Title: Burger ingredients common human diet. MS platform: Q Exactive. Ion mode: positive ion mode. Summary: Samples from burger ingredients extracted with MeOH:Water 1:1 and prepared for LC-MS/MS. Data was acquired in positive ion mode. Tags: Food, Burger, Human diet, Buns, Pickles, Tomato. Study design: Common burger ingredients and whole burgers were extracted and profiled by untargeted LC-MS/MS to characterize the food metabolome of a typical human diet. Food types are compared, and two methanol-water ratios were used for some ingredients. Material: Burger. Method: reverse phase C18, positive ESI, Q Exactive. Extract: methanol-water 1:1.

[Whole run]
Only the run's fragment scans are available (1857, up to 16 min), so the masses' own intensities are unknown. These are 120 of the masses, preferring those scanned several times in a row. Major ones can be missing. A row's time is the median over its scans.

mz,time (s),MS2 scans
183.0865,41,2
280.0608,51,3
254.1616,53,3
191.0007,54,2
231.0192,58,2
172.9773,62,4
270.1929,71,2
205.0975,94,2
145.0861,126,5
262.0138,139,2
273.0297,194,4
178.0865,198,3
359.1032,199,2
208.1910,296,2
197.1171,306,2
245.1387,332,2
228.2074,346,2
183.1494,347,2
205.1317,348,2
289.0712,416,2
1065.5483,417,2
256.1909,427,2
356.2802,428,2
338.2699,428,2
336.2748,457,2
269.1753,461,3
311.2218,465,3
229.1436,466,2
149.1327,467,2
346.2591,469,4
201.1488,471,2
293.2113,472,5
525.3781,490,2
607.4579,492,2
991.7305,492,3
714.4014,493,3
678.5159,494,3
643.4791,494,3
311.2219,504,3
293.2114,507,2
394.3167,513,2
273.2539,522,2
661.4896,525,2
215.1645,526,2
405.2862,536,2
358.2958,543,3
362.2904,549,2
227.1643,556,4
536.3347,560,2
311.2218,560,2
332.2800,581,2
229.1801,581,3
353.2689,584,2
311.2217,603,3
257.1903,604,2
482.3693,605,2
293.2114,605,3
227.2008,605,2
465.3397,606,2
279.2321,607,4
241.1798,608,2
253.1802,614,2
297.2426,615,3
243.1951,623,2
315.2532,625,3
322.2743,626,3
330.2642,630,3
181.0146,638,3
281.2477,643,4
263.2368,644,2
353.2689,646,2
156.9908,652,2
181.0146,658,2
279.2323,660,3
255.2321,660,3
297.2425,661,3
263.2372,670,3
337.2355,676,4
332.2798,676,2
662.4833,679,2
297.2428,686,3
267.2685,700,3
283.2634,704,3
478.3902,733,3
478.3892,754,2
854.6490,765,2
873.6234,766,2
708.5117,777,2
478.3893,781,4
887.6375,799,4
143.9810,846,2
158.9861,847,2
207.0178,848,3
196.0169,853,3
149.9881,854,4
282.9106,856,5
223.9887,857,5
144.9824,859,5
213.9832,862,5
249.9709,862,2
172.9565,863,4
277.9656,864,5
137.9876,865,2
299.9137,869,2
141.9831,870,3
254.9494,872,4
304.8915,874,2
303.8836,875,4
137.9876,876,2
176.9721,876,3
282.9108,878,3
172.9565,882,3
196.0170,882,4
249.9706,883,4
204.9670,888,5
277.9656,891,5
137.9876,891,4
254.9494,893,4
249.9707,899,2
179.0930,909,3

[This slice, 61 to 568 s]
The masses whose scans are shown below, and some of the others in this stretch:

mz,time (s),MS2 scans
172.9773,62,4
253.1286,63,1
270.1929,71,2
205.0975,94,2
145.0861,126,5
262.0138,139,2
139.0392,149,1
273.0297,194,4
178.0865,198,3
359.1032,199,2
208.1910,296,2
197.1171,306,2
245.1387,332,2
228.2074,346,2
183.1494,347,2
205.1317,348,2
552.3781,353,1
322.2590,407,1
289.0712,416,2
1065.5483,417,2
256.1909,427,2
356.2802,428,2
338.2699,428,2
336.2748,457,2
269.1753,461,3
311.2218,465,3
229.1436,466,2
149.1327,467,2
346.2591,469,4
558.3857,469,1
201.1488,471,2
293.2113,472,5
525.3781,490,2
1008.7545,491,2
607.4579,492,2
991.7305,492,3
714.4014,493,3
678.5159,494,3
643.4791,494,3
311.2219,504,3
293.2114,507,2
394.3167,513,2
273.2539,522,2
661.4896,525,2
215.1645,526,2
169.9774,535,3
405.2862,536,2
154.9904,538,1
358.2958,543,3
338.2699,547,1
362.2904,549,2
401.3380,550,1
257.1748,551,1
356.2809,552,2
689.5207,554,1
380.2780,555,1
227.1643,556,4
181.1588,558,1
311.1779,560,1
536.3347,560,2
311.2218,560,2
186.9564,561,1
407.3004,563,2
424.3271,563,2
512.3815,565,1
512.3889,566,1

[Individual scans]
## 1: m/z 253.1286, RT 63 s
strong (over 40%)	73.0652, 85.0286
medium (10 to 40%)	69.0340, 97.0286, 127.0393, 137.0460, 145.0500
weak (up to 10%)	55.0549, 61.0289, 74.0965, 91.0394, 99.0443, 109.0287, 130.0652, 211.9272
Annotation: Likely formula C10H20O7 ([M+H]+, ion C10H21O7+).
Peaks: 55.0549 C4H7+ (loss of C6H14O7) | 61.0289 C2H5O2+ (loss of C8H16O5) | 69.0340 C4H5O+ | 73.0652 C4H9O+ (loss of C6H12O6) | 85.0286 C4H5O2+ | 91.0394 C3H7O3+ (loss of C7H14O4) | 97.0286 C5H5O2+ | 109.0287 C6H5O2+ | 127.0393 C6H7O3+

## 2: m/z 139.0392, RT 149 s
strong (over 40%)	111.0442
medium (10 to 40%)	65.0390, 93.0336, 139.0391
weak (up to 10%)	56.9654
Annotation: Ion formula C7H7O3+; adduct and structure open.
Peaks: 65.0390 C5H5+ (loss of C2H2O3) | 93.0336 C6H5O+ (loss of CH2O2) | 111.0442 C6H7O2+ (loss of CO) | 139.0391 C7H7O3+ (precursor)

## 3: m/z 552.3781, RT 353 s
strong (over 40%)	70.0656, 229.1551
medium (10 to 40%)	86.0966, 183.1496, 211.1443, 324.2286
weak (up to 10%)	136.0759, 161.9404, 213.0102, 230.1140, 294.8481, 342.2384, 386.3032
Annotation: Likely formula C28H49N5O6 ([M+H]+, ion C28H50N5O6+). Class: Carboxylic acids and derivatives.
Candidates for C28H49N5O6 [M+H]+, with the chance of each: CC(C)CC(N)C(=O)N1CCCC1C(=O)NC(CC(C)C)C(=O)N1CCCC1C(=O)NC(CC(C)C)C(=O)O, p=22% | CCC(C)C(N)C(=O)N1CCCC1C(=O)NC(C(=O)N1CCCC1C(=O)NC(C(=O)O)C(C)CC)C(C)CC (in silico), p=14% | none of these, p=64%
Peaks: 70.0656 C4H8N+ | 86.0966 C5H12N+ | 183.1496 C10H19N2O+ | 211.1443 C11H19N2O2+ | 229.1551 C11H21N2O3+ | 230.1140 C9H16N3O4+ | 324.2286 C17H30N3O3+

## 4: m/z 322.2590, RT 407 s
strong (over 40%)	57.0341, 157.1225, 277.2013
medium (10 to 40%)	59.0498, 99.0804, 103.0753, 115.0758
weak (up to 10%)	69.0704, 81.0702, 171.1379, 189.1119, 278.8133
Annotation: Formula only (level 4): ion C16H36NO5+; adduct uncertain.
Peaks: 57.0341 C3H5O+ | 59.0498 C3H7O+ | 69.0704 C5H9+ | 81.0702 C6H9+ | 99.0804 C6H11O+ | 103.0753 C5H11O2+ | 115.0758 C6H11O2+ | 157.1225 C9H17O2+ | 171.1379 C10H19O2+ | 277.2013 C14H29O5+ (loss of C2H7N)

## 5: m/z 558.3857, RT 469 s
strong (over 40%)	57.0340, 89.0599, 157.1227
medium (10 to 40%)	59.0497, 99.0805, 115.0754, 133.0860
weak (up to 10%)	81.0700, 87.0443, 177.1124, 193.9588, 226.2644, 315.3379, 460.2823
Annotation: Likely formula C26H52O11 ([M+NH4]+, ion C26H56NO11+). Class: Organooxygen compounds.
Candidates for C26H52O11 [M+NH4]+, with the chance of each: C=CCOCC(C)OCC(C)OCC(C)OCCOCCOCCOCCOCCOCCOCCO (in silico), p=18% | none of these, p=82%
Peaks: 57.0340 C3H5O+ | 59.0497 C3H7O+ | 81.0700 C6H9+ | 87.0443 C4H7O2+ | 89.0599 C4H9O2+ | 99.0805 C6H11O+ | 115.0754 C6H11O2+ | 133.0860 C6H13O3+ | 157.1227 C9H17O2+ | 177.1124 C8H17O4+

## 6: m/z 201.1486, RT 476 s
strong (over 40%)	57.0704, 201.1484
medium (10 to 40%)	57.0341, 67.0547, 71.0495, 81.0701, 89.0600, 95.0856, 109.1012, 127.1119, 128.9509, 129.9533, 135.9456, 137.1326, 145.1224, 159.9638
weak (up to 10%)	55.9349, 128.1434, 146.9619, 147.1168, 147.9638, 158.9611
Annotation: Ion formula C11H21O3+; adduct and structure open.
Peaks: 57.0341 C3H5O+ (loss of C8H16O2) | 57.0704 C4H9+ (loss of C7H12O3) | 67.0547 C5H7+ (loss of C6H14O3) | 71.0495 C4H7O+ (loss of C7H14O2) | 81.0701 C6H9+ (loss of C5H12O3) | 95.0856 C7H11+ (loss of C4H10O3) | 109.1012 C8H13+ (loss of C3H8O3) | 127.1119 C8H15O+ (loss of C3H6O2) | 137.1326 C10H17+ (loss of CH2O2 + H2O) | 145.1224 C8H17O2+ (loss of C3H4O) | 147.1168 C11H15+ (loss of 3 H2O) | 201.1484 C11H21O3+ (precursor)

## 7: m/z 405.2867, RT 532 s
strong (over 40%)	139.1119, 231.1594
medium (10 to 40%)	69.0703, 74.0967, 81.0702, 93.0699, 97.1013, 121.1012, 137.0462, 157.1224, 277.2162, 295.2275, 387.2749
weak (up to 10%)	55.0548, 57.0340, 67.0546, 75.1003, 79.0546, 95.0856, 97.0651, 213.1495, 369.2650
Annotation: Likely formula C21H40O7 ([M+H]+, ion C21H41O7+).
Peaks: 55.0548 C4H7+ | 57.0340 C3H5O+ | 67.0546 C5H7+ | 69.0703 C5H9+ | 79.0546 C6H7+ | 81.0702 C6H9+ | 93.0699 C7H9+ | 95.0856 C7H11+ | 97.0651 C6H9O+ | 97.1013 C7H13+ | 121.1012 C9H13+ | 139.1119 C9H15O+ | 157.1224 C9H17O2+ | 213.1495 C12H21O3+ (loss of C9H20O4) | 231.1594 C12H23O4+ (loss of C9H18O3) | 277.2162 C18H29O2+ | 295.2275 C18H31O3+ | 369.2650 C21H37O5+ (loss of 2 H2O) | 387.2749 C21H39O6+ (loss of H2O)

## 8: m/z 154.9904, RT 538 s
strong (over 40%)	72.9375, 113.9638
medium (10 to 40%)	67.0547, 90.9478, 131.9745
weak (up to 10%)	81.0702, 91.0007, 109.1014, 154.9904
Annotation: Likely inorganic or metal-containing ion.

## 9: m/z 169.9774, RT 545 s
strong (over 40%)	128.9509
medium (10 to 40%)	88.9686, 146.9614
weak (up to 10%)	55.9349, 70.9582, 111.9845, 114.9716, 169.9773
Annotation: Likely inorganic or metal-containing ion.

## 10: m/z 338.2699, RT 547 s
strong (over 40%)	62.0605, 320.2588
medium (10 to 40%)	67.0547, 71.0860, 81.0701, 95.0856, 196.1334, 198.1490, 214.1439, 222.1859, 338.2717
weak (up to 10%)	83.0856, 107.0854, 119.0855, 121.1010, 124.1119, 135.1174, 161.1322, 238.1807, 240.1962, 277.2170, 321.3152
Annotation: Tentatively the lipid NAE 18:3;O (C20H35NO3, [M+H]+).
Peaks: 62.0605 C2H8NO+ | 67.0547 C5H7+ | 71.0860 C5H11+ | 81.0701 C6H9+ | 83.0856 C6H11+ | 95.0856 C7H11+ | 107.0854 C8H11+ | 119.0855 C9H11+ | 121.1010 C9H13+ | 124.1119 C8H14N+ | 135.1174 C10H15+ | 161.1322 C12H17+ (loss of C8H19NO3) | 196.1334 C11H18NO2+ (loss of C9H18O) | 198.1490 C11H20NO2+ (loss of C9H16O) | 214.1439 C11H20NO3+ (loss of C9H16) | 222.1859 C14H24NO+ (loss of C6H12O2) | 238.1807 C14H24NO2+ (loss of C6H12O) | 240.1962 C14H26NO2+ (loss of C6H10O) | 277.2170 C18H29O2+ (loss of C2H7NO) | 320.2588 C20H34NO2+ (loss of H2O) | 338.2717 C20H36NO3+ (precursor)

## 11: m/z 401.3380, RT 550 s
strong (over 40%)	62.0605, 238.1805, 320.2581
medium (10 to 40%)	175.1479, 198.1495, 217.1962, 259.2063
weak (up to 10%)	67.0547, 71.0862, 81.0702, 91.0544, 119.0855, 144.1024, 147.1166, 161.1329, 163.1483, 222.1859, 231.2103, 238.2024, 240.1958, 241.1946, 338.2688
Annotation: Small ions: 163.1483 C12H19+, 161.1329 C12H17+, 147.1166 C11H15+, 144.1024 C7H14NO2+, 119.0855 C9H11+, 91.0544 C7H7+, 81.0702 C6H9+, 71.0862 C5H11+, 67.0547 C5H7+, 62.0605 C2H8NO+. Candidate ion formulas, none certain: C22H45N2O4+ 0.44.

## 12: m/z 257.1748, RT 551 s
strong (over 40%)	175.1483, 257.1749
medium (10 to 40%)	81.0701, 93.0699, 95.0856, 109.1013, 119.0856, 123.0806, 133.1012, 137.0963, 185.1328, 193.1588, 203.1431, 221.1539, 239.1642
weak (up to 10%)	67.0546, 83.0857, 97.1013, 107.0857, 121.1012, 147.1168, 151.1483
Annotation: Tentatively the lipid FA 14:2;O2 (C14H24O4, [M+H]+).
Peaks: 67.0546 C5H7+ (loss of C9H18O4) | 81.0701 C6H9+ (loss of C8H16O4) | 83.0857 C6H11+ (loss of C8H14O4) | 93.0699 C7H9+ (loss of C7H16O4) | 95.0856 C7H11+ (loss of C7H14O4) | 97.1013 C7H13+ (loss of C7H12O4) | 107.0857 C8H11+ (loss of C6H14O4) | 109.1013 C8H13+ (loss of C6H12O4) | 119.0856 C9H11+ | 121.1012 C9H13+ (loss of C5H12O4) | 123.0806 C8H11O+ (loss of C6H14O3) | 133.1012 C10H13+ | 137.0963 C9H13O+ (loss of C5H12O3) | 147.1168 C11H15+ | 151.1483 C11H19+ (loss of C3H6O4) | 175.1483 C13H19+ | 185.1328 C14H17+ | 193.1588 C13H21O+ (loss of CH2O2 + H2O) | 203.1431 C14H19O+ (loss of 3 H2O) | 221.1539 C14H21O2+ (loss of 2 H2O) | 239.1642 C14H23O3+ (loss of H2O) | 257.1749 C14H25O4+ (precursor)

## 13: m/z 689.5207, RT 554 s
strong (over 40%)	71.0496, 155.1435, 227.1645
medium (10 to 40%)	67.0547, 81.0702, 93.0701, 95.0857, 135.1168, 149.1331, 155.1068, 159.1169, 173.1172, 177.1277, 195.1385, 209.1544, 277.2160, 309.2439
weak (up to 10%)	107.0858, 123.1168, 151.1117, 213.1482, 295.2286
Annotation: Ion formula probably C38H73O10+.
Peaks: 67.0547 C5H7+ | 71.0496 C4H7O+ | 81.0702 C6H9+ | 93.0701 C7H9+ | 95.0857 C7H11+ | 107.0858 C8H11+ | 123.1168 C9H15+ | 135.1168 C10H15+ | 149.1331 C11H17+ | 151.1117 C10H15O+ | 155.1068 C9H15O2+ | 155.1435 C10H19O+ | 159.1169 C12H15+ | 173.1172 C9H17O3+ | 177.1277 C12H17O+ | 195.1385 C12H19O2+ | 209.1544 C13H21O2+ | 213.1482 C12H21O3+ | 227.1645 C13H23O3+ | 277.2160 C18H29O2+ | 309.2439 C19H33O3+

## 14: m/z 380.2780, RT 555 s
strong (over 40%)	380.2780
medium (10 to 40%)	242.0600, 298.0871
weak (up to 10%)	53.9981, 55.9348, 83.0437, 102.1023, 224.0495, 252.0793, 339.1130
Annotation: Ion formula C20H39NNaO4+; adduct and structure open. Another ion of the same compound would help confirm this.

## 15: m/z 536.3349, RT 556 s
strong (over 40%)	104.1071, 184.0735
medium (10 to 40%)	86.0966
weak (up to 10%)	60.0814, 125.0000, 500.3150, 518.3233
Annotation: Tentatively the lipid LPC 18:2;O (C26H50NO8P, [M+H]+).
Peaks: 60.0814 C3H10N+ | 86.0966 C5H12N+ | 104.1071 C5H14NO+ | 125.0000 C2H6O4P+ | 184.0735 C5H15NO4P+ | 518.3233 C26H49NO7P+ (loss of H2O)

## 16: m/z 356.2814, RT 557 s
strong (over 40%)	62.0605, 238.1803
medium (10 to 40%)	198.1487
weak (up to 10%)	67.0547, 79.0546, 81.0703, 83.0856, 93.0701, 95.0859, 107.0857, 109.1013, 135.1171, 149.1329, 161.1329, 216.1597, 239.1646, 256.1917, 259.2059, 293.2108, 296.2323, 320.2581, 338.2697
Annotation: Tentatively the lipid NAE 18:2;O2 (C20H37NO4, [M+H]+).
Peaks: 62.0605 C2H8NO+ | 67.0547 C5H7+ | 81.0703 C6H9+ | 198.1487 C11H20NO2+ (loss of C9H18O2) | 216.1597 C11H22NO3+ (loss of C9H16O) | 238.1803 C14H24NO2+ (loss of C6H14O2) | 256.1917 C14H26NO3+ (loss of C6H12O) | 320.2581 C20H34NO2+ (loss of 2 H2O)

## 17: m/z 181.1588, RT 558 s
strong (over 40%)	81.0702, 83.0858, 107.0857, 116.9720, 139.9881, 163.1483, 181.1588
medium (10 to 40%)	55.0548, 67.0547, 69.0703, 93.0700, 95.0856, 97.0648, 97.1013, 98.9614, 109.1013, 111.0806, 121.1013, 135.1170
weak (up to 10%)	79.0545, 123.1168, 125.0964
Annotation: Ion formula C12H21O+; adduct and structure open.
Peaks: 55.0548 C4H7+ (loss of C8H14O) | 67.0547 C5H7+ (loss of C7H14O) | 69.0703 C5H9+ (loss of C7H12O) | 79.0545 C6H7+ (loss of C6H14O) | 81.0702 C6H9+ (loss of C6H12O) | 83.0858 C6H11+ (loss of C6H10O) | 93.0700 C7H9+ (loss of C5H12O) | 95.0856 C7H11+ (loss of C5H10O) | 97.0648 C6H9O+ (loss of C6H12) | 97.1013 C7H13+ (loss of C5H8O) | 107.0857 C8H11+ (loss of C4H10O) | 109.1013 C8H13+ (loss of C4H8O) | 111.0806 C7H11O+ (loss of C5H10) | 121.1013 C9H13+ (loss of C3H8O) | 123.1168 C9H15+ (loss of C3H6O) | 125.0964 C8H13O+ (loss of C4H8) | 135.1170 C10H15+ (loss of C2H6O) | 163.1483 C12H19+ (loss of H2O) | 181.1588 C12H21O+ (precursor)

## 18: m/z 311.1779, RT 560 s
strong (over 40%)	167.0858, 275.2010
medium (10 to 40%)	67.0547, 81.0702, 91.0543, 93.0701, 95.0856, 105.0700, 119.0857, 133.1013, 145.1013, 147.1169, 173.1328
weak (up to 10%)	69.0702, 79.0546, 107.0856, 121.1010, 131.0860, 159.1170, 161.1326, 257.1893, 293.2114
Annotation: Precursor loses HCl to 275.2010. Small ions: 173.1328 C13H17+, 161.1326 C12H17+, 159.1170 C12H15+, 147.1169 C11H15+, 145.1013 C11H13+, 133.1013 C10H13+, 131.0860 C10H11+, 121.1010 C9H13+, 119.0857 C9H11+, 107.0856 C8H11+, 105.0700 C8H9+, 95.0856 C7H11+, 93.0701 C7H9+, 91.0543 C7H7+, 81.0702 C6H9+, 79.0546 C6H7+, 69.0702 C5H9+, 67.0547 C5H7+. Often a marker: 91.0543 (benzyl or tropylium); isomers are possible. Candidate ion formulas, none certain: C18H28ClO2+ 0.11.

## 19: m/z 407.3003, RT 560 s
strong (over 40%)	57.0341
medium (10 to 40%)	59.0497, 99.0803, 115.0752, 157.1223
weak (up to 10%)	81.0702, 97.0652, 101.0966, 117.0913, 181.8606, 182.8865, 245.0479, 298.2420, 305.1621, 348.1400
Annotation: [M+H]+ of C21H42O7; best candidate, uncertain: C=CCOCC(C)OCC(C)OCC(C)OCC(C)OCC(C)OCC(C)O. Class: Organooxygen compounds.
Candidates for C21H42O7 [M+H]+, with the chance of each: C=CCOCC(C)OCC(C)OCC(C)OCC(C)OCC(C)OCC(C)O, p=54% | none of these, p=46%
Peaks: 57.0341 C3H5O+ | 59.0497 C3H7O+ | 81.0702 C6H9+ | 97.0652 C6H9O+ | 99.0803 C6H11O+ | 101.0966 C6H13O+ | 115.0752 C6H11O2+ | 157.1223 C9H17O2+

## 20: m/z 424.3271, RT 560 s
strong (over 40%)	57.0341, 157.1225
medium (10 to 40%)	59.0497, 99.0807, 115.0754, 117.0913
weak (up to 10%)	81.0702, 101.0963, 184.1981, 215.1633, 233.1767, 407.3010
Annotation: Appears at about the same time as scan 19, and together they fit one molecule, C21H42O7, as [M+H]+ there and [M+NH4]+ here. [M+NH4]+ of C21H42O7; a weak lead is C=CCOCC(C)OCC(C)OCC(C)OCC(C)OCC(C)OCC(C)O or something close to it.
Candidates for C21H42O7 [M+NH4]+, with the chance of each: C=CCOCC(C)OCC(C)OCC(C)OCC(C)OCC(C)OCC(C)O, p=46% | C=CCOC(C)COC(C)COC(C)COC(C)COC(C)COC(C)CO (in silico), p=3% | none of these, p=51%
Peaks: 57.0341 C3H5O+ | 59.0497 C3H7O+ | 81.0702 C6H9+ | 99.0807 C6H11O+ | 101.0963 C6H13O+ | 115.0754 C6H11O2+ | 117.0913 C6H13O2+ | 157.1225 C9H17O2+ | 407.3010 C21H43O7+ (loss of NH3)

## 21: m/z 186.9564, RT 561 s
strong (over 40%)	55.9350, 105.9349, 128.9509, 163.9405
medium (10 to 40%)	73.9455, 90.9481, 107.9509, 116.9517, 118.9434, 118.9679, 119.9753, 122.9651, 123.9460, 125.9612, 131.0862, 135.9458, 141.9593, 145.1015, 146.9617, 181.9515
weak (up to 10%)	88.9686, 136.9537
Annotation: Likely inorganic or metal-containing ion.

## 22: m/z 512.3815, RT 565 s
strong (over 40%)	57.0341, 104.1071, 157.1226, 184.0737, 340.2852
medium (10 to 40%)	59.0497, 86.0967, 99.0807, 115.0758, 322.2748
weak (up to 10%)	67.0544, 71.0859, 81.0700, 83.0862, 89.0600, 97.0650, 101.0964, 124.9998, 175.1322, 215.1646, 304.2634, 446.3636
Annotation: Small ions: 157.1226 C9H17O2+, 115.0758 C6H11O2+, 104.1071 C5H14NO+, 101.0964 C6H13O+, 99.0807 C6H11O+, 97.0650 C6H9O+, 89.0600 C4H9O2+, 86.0967 C5H12N+, 81.0700 C6H9+, 59.0497 C3H7O+, 57.0341 C3H5O+. Often a marker: 104.1071 (choline); isomers are possible.

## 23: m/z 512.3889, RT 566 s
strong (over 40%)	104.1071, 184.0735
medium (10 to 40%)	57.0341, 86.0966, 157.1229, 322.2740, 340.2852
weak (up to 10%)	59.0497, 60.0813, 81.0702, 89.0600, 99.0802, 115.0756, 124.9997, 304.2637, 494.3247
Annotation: Small ions: 157.1229 C9H17O2+, 115.0756 C6H11O2+, 104.1071 C5H14NO+, 99.0802 C6H11O+, 86.0966 C5H12N+, 59.0497 C3H7O+, 57.0341 C3H5O+. Often a marker: 104.1071 (choline); isomers are possible.

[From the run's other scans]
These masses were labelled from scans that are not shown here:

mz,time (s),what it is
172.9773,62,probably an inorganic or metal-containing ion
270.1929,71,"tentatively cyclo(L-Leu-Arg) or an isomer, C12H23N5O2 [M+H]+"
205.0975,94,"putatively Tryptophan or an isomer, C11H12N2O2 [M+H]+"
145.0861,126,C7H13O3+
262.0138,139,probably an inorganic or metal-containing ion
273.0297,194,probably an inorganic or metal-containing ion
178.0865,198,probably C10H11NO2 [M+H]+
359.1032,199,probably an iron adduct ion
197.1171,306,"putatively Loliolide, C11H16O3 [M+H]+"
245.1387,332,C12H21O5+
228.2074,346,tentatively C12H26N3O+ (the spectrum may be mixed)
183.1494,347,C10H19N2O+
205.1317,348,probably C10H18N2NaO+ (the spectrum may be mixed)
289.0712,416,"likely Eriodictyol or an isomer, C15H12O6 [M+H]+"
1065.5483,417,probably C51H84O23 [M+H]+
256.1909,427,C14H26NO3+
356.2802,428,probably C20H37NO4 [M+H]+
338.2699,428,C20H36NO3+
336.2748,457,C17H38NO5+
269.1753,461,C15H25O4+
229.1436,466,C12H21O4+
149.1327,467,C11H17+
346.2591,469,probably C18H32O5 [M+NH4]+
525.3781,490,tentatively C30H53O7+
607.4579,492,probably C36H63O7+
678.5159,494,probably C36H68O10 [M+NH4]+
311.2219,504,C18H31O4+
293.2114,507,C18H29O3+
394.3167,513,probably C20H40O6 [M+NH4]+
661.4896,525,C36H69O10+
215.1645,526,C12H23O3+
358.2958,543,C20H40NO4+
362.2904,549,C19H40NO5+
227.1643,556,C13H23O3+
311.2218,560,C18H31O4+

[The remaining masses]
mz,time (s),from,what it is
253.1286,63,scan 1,probably C10H20O7 [M+H]+
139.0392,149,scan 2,C7H7O3+
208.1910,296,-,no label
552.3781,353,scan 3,probably C28H49N5O6 [M+H]+
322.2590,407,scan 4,C16H36NO5+
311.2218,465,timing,probably [M+H-H2O]+ of the molecule that gives 346.2591 (C18H32O5)
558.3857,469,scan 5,probably C26H52O11 [M+NH4]+
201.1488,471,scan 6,C11H21O3+
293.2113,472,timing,probably [M+H-2H2O]+ of the molecule that gives 346.2591 (C18H32O5)
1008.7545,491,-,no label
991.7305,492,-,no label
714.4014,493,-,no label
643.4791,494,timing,probably [M+H-H2O]+ of the molecule that gives 678.5159 (C36H68O10)
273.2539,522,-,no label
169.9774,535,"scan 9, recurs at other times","probably an inorganic or metal-containing ion (perhaps background, or a peak's tail)"
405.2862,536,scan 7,probably C21H40O7 [M+H]+
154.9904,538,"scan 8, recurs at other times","probably an inorganic or metal-containing ion (perhaps background, or a peak's tail)"
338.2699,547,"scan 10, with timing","tentatively NAE 18:3;O, C20H35NO3 [M+H]+, though it may just be [M+H-H2O]+ of the molecule that gives 356.2809 (tentatively NAE 18:2;O2)"
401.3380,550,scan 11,no label
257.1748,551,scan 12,"tentatively FA 14:2;O2, C14H24O4 [M+H]+"
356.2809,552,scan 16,"tentatively NAE 18:2;O2, C20H37NO4 [M+H]+"
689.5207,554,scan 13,tentatively C38H73O10+
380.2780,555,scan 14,probably C20H39NNaO4+
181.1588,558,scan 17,C12H21O+
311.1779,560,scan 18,no label
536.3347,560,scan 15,"tentatively LPC 18:2;O, C26H50NO8P [M+H]+"
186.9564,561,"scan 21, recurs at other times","probably an inorganic or metal-containing ion (perhaps background, or a peak's tail)"
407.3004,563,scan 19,"tentatively C=CCOCC(C)OCC(C)OCC(C)OCC(C)OCC(C)OCC(C)O, C21H42O7 [M+H]+, usually a lab contaminant"
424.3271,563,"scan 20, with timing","probably [M+NH4]+ of the molecule that gives 407.3004 (tentatively C=CCOCC(C)OCC(C)OCC(C)OCC(C)OCC(C)OCC(C)O), usually a lab contaminant"
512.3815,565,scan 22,no label
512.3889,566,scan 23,no label

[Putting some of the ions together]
- At 469 s, 3 masses probably come from one molecule, C18H32O5: 346.2591 [M+NH4]+, 311.2218 [M+H-H2O]+ and 293.2113 [M+H-2H2O]+.
- At 494 s, 2 masses probably come from one molecule, C36H68O10: 678.5159 [M+NH4]+ and 643.4791 [M+H-H2O]+.
- At 563 s, 2 masses probably come from one molecule, tentatively C=CCOCC(C)OCC(C)OCC(C)OCC(C)OCC(C)OCC(C)O (C21H42O7), usually a lab contaminant: 407.3004 [M+H]+ and 424.3271 [M+NH4]+.